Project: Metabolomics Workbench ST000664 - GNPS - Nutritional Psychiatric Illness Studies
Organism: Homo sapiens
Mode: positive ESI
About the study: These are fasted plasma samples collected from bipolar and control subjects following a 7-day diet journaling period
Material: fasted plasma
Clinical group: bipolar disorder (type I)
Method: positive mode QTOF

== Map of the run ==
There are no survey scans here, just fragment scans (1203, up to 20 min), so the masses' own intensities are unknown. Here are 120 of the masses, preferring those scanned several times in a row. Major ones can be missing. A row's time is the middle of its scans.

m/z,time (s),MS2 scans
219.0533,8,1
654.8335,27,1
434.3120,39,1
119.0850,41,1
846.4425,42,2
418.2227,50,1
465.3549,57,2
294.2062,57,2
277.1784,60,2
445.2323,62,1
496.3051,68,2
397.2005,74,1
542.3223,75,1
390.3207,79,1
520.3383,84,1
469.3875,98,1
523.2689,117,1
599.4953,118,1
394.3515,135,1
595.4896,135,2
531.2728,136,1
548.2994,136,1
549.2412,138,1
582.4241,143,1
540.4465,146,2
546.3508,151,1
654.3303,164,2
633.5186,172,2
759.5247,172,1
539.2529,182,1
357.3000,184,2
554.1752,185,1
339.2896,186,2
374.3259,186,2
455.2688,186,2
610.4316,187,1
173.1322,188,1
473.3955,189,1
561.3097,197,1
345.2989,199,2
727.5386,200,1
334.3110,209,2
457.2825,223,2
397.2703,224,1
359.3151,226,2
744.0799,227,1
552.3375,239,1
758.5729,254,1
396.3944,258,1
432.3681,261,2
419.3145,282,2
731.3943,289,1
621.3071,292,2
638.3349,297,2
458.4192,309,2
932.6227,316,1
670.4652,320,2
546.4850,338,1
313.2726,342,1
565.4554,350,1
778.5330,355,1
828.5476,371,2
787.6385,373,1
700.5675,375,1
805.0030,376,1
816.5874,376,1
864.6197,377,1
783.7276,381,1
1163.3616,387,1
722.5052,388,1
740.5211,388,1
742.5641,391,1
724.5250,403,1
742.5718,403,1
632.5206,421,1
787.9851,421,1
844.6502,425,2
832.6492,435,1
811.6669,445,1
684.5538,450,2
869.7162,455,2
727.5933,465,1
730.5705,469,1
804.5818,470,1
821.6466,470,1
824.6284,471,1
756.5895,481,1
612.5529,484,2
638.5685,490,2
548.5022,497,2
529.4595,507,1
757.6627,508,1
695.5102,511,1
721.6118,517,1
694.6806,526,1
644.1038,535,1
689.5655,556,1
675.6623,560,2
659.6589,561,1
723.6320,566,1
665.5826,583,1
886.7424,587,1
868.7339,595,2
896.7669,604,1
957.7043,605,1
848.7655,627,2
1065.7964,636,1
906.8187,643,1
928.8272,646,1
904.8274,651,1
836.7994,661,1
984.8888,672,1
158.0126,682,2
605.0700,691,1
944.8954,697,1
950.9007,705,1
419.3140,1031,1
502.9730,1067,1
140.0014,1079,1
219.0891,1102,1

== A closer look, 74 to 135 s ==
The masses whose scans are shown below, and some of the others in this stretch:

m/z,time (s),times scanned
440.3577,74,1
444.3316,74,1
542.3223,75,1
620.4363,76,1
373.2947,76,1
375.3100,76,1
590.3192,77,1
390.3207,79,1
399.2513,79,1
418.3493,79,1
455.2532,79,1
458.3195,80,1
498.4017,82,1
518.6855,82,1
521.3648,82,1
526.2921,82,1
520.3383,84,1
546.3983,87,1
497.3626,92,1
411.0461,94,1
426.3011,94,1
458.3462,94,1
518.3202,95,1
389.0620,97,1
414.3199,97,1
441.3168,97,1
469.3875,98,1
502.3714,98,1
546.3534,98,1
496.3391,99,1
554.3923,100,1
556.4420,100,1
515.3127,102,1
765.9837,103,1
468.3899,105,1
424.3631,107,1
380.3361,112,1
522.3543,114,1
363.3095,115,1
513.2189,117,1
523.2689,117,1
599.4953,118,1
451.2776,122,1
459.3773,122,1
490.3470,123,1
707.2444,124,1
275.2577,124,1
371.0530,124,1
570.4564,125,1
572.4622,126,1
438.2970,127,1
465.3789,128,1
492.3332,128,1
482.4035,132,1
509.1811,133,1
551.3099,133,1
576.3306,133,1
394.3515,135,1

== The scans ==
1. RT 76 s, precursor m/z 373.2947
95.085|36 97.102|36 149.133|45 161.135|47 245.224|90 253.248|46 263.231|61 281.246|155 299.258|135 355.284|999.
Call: Tentatively the lipid MG 18:1;O (C21H40O5, [M+H]+). Confidence 0.66.
Annotated peaks:
m/z 149.133 C11H17+
m/z 281.246 C18H33O2+ (loss of C3H8O3)
m/z 299.258 C18H35O3+ (loss of C3H6O2)
m/z 355.284 C21H39O4+ (loss of H2O)

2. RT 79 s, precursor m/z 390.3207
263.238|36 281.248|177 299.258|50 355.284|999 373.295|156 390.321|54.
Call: Comes out with scan 1, and the two masses fit one molecule, C21H40O5, as [M+H]+ there and [M+NH4]+ here. So this ion is probably C21H44NO5+.
Annotated peaks:
m/z 281.248 C18H33O2+
m/z 299.258 C18H35O3+ (loss of C3H9NO2)
m/z 355.284 C21H39O4+ (loss of H2O + NH3)
m/z 373.295 C21H41O5+ (loss of NH3)
m/z 390.321 C21H44NO5+ precursor

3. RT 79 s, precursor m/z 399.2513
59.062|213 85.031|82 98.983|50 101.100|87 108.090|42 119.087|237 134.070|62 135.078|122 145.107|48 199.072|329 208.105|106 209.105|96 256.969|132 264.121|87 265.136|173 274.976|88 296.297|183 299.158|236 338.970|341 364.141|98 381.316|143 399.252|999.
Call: Best ion formula, uncertain: C18H40O7P+. This scan alone may not settle the call.

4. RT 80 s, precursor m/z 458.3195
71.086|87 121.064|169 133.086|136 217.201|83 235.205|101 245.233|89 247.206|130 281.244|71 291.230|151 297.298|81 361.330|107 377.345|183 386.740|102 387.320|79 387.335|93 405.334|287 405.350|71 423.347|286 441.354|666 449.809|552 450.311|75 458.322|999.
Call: Low-mass fragments fit 71.086 C5H11+.

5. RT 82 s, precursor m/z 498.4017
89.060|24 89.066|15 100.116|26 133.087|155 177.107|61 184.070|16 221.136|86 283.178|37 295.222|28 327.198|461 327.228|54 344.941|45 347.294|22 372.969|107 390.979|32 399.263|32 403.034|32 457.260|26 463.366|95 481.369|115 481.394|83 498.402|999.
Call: Ion formula C25H56NO8+; adduct and structure open. This scan alone may not settle the call.

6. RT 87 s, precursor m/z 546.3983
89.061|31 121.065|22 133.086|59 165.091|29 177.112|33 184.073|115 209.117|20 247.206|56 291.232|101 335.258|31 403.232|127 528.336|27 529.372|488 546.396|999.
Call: Formula candidates: C29H56NO8+, score 0.82. Top candidate: [M+NH4]+ of C29H52O8. If C29H56NO8+: assigned product ions: 529.372 C29H53O8+, 403.232 C20H35O8+, 291.232 C19H31O2+, 247.206 C17H27O+, 209.117 C12H17O3+, 165.091 C10H13O2+, 121.065 C8H9O+. Mass differences fit NH3 to 529.372.

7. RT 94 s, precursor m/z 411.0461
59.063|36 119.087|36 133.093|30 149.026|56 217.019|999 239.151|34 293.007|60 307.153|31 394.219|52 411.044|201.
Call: Formula candidates: C16H20BrN4O2S+, score 0.22; C16H15N2O9S+, score 0.11.

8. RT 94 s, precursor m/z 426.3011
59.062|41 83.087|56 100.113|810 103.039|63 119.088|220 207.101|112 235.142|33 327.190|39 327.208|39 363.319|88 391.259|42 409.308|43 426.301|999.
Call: Low-mass fragments fit 103.039 C4H7O3+, 100.113 C6H14N+, 83.087 C6H11+.

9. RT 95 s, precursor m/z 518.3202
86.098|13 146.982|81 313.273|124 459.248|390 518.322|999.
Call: Tentatively the lipid LPC 16:0 (C24H50NO7P, [M+Na]+). Confidence 0.63.
Annotated peaks:
m/z 146.982 C2H5NaO4P+
m/z 313.273 C19H37O3+
m/z 459.248 C21H41NaO7P+ (loss of C3H9N)
m/z 518.322 C24H50NNaO7P+ precursor

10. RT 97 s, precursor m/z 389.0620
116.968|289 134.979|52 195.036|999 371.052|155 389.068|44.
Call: Possibly a dimer of the ion at 195.036. Formula candidates: C15H15F2N2O6S+, score 0.15.

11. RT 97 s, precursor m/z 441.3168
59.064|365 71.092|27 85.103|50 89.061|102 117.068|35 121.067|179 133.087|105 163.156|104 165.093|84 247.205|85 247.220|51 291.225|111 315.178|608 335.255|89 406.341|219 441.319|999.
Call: Best ion formula, uncertain: C25H45O6+. This scan alone may not settle the call.

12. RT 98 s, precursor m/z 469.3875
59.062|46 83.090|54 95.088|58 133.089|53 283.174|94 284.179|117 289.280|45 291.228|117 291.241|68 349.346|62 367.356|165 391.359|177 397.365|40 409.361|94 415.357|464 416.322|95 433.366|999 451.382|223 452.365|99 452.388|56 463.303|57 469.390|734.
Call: Best ion formula, uncertain: C28H53O5+. Confidence 0.59.
Annotated peaks:
m/z 349.346 C24H45O+ (loss of C4H8O4)
m/z 367.356 C24H47O2+ (loss of C4H6O3)
m/z 391.359 C26H47O2+ (loss of C2H6O3)
m/z 415.357 C28H47O2+ (loss of 3 H2O)
m/z 433.366 C28H49O3+ (loss of 2 H2O)
m/z 451.382 C28H51O4+ (loss of H2O)
m/z 469.390 C28H53O5+ precursor

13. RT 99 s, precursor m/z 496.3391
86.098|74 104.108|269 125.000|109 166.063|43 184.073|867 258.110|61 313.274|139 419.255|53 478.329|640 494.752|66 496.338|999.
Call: Elutes with scan 9, and together they fit one molecule, C24H50NO7P, as [M+Na]+ there and [M+H]+ here. lysophosphatidylcholine; LPC 16:0; C24H50NO7P; [M+H]+.
Annotated peaks:
m/z 86.098 C5H12N+
m/z 104.108 C5H14NO+
m/z 125.000 C2H6O4P+
m/z 166.063 C5H13NO3P+
m/z 184.073 C5H15NO4P+
m/z 258.110 C8H21NO6P+
m/z 313.274 C19H37O3+ (loss of C5H14NO4P)
m/z 419.255 C21H40O6P+
m/z 478.329 C24H49NO6P+ (loss of H2O)
m/z 496.338 C24H51NO7P+ precursor

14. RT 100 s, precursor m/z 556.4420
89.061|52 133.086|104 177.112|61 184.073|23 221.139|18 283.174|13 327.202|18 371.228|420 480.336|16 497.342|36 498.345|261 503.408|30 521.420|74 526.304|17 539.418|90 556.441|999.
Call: [M+NH4]+ of C28H58O9; a weak lead is Octaethylene glycol monododecyl ether, CCCCCCCCCCCCOCCOCCOCCOCCOCCOCCOCCOCCO or something close to it. Confidence 0.60.
Annotated peaks:
m/z 89.061 C4H9O2+
m/z 133.086 C6H13O3+
m/z 177.112 C8H17O4+
m/z 221.139 C10H21O5+
m/z 327.202 C14H31O8+
m/z 371.228 C16H35O9+ (loss of C12H27N)
m/z 539.418 C28H59O9+ (loss of NH3)
m/z 556.441 C28H62NO9+ precursor

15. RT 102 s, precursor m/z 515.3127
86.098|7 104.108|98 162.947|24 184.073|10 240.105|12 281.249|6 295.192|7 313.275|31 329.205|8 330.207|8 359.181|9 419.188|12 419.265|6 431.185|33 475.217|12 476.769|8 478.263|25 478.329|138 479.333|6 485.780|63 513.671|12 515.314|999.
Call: Low-mass fragments fit 104.108 C5H14NO+, 86.098 C5H12N+.

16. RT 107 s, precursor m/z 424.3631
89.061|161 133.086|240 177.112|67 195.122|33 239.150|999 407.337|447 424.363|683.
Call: Likely Laureth-5, CCCCCCCCCCCCOCCOCCOCCOCCOCCO or a close isomer (C22H46O6, [M+NH4]+). Confidence 0.78. Class: Organooxygen compounds.
Annotated peaks:
m/z 239.150 C10H23O6+ (loss of C12H27N)
m/z 407.337 C22H47O6+ (loss of NH3)
m/z 424.363 C22H50NO6+ precursor

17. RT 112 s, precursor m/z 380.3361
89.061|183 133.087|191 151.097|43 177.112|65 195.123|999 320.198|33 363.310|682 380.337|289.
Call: Likely 3,6,9,12-Tetraoxatetracosan-1-ol, CCCCCCCCCCCCOCCOCCOCCOCCO or a close isomer (C20H42O5, [M+NH4]+). Confidence 0.79.
Annotated peaks:
m/z 151.097 C6H15O4+
m/z 195.123 C8H19O5+ (loss of C12H27N)
m/z 363.310 C20H43O5+ (loss of NH3)
m/z 380.337 C20H46NO5+ precursor

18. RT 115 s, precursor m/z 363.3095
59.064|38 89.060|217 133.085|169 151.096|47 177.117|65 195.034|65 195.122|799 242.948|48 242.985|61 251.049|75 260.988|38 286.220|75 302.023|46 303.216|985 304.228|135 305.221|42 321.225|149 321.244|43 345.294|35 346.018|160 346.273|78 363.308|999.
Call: Elutes with scan 17, and together they fit one molecule, C20H42O5, as [M+NH4]+ there and [M+H]+ here. The ion is then C20H43O5+.

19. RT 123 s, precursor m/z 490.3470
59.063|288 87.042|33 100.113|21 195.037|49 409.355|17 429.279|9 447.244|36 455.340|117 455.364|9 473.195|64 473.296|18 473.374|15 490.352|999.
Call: Best ion formula, uncertain: C24H53KNO6+. Another ion of the same compound would help confirm this.

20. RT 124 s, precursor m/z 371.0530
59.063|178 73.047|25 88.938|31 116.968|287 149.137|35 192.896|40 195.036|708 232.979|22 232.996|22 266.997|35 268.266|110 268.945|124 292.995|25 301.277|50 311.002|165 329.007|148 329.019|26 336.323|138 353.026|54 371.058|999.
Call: Likely metal adduct ion. This scan alone may not settle the call. Confidence 0.76.

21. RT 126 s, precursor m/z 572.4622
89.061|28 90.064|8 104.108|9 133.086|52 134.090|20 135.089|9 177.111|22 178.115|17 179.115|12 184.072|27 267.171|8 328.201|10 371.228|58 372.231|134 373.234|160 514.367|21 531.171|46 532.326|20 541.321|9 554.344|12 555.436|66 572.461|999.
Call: Low-mass fragments fit 104.108 C5H14NO+, 89.061 C4H9O2+.

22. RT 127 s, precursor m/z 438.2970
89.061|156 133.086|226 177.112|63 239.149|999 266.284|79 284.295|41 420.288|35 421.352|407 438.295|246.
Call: Best ion formula, uncertain: C21H45NO6P+.

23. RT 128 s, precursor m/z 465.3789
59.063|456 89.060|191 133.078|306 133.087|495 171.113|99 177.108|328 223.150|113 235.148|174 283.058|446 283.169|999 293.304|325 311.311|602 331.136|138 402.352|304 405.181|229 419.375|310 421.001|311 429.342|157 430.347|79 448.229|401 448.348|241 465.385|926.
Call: Best ion formula, uncertain: C25H53O7+. Another ion of the same compound would help confirm this.

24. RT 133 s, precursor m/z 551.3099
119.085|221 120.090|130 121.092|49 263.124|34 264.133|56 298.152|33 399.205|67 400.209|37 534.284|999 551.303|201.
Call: Formula candidates: C32H43N2O6+, score 0.36.

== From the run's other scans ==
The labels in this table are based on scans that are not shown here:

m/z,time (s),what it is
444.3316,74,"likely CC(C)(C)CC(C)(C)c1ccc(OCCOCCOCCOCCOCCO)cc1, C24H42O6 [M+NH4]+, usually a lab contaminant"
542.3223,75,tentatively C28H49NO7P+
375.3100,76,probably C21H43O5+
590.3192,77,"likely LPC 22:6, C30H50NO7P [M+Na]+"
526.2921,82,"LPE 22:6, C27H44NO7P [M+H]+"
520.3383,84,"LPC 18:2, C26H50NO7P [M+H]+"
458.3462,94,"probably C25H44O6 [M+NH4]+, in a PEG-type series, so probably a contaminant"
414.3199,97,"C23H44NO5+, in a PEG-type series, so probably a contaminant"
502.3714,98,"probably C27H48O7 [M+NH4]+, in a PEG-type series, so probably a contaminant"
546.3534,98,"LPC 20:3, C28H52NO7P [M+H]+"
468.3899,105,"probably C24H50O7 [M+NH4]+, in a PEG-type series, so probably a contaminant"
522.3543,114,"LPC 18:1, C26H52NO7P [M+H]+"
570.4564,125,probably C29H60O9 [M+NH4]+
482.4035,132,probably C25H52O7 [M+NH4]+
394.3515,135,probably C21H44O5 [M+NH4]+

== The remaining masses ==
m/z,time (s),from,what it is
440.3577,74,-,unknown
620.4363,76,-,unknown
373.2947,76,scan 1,"tentatively MG 18:1;O, C21H40O5 [M+H]+"
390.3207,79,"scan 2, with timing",probably [M+NH4]+ of the molecule that gives 373.2947 (tentatively MG 18:1;O)
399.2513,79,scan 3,tentatively C18H40O7P+
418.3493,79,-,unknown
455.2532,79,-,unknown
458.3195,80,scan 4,unknown
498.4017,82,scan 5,probably C25H56NO8+
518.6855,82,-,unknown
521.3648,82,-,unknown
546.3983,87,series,"likely a PEG-type polymer or detergent, in a series with steps of C2H4O"
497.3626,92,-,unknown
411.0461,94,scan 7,unknown
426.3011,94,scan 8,unknown
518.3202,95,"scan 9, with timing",probably [M+Na]+ of the molecule that gives 496.3391 (LPC 16:0)
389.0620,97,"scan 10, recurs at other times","unknown (perhaps background, or a peak's tail)"
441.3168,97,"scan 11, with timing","probably [M+H]+ of the molecule that gives 458.3462 (C25H44O6), in a PEG-type series, so probably a contaminant"
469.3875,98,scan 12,tentatively C28H53O5+
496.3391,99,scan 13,"LPC 16:0, C24H50NO7P [M+H]+"
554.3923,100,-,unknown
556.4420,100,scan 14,"tentatively Octaethylene glycol monododecyl ether or an isomer, C28H58O9 [M+NH4]+, usually a lab contaminant"
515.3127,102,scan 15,unknown
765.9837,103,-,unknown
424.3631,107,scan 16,"likely Laureth-5 or an isomer, C22H46O6 [M+NH4]+, usually a lab contaminant"
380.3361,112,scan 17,"likely 3,6,9,12-Tetraoxatetracosan-1-ol or an isomer, C20H42O5 [M+NH4]+, usually a lab contaminant"
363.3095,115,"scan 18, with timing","probably [M+H]+ of the molecule that gives 380.3361 (likely 3,6,9,12-Tetraoxatetracosan-1-ol or an isomer), usually a lab contaminant"
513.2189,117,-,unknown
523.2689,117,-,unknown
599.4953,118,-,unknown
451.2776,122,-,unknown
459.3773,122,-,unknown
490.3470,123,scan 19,tentatively C24H53KNO6+
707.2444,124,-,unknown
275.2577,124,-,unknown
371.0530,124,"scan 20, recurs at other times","probably a metal adduct ion (perhaps background, or a peak's tail)"
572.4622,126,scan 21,unknown
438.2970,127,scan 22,tentatively C21H45NO6P+
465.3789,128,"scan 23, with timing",probably [M+H]+ of the molecule that gives 482.4035 (C25H52O7)
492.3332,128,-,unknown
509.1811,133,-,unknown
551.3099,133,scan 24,unknown
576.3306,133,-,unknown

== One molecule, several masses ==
- At 76 s, 2 masses probably come from one molecule, tentatively MG 18:1;O (C21H40O5): 373.2947 [M+H]+ and 390.3207 [M+NH4]+.
- At 94 s, 2 masses probably come from one molecule, C25H44O6, in a PEG-type series, so probably a contaminant: 458.3462 [M+NH4]+ and 441.3168 [M+H]+.
- At 99 s, 2 masses probably come from one molecule, LPC 16:0 (C24H50NO7P): 496.3391 [M+H]+ and 518.3202 [M+Na]+.
- At 112 s, 2 masses probably come from one molecule, likely 3,6,9,12-Tetraoxatetracosan-1-ol or an isomer (C20H42O5), usually a lab contaminant: 380.3361 [M+NH4]+ and 363.3095 [M+H]+.
- At 132 s, 2 masses probably come from one molecule, C25H52O7: 482.4035 [M+NH4]+ and 465.3789 [M+H]+.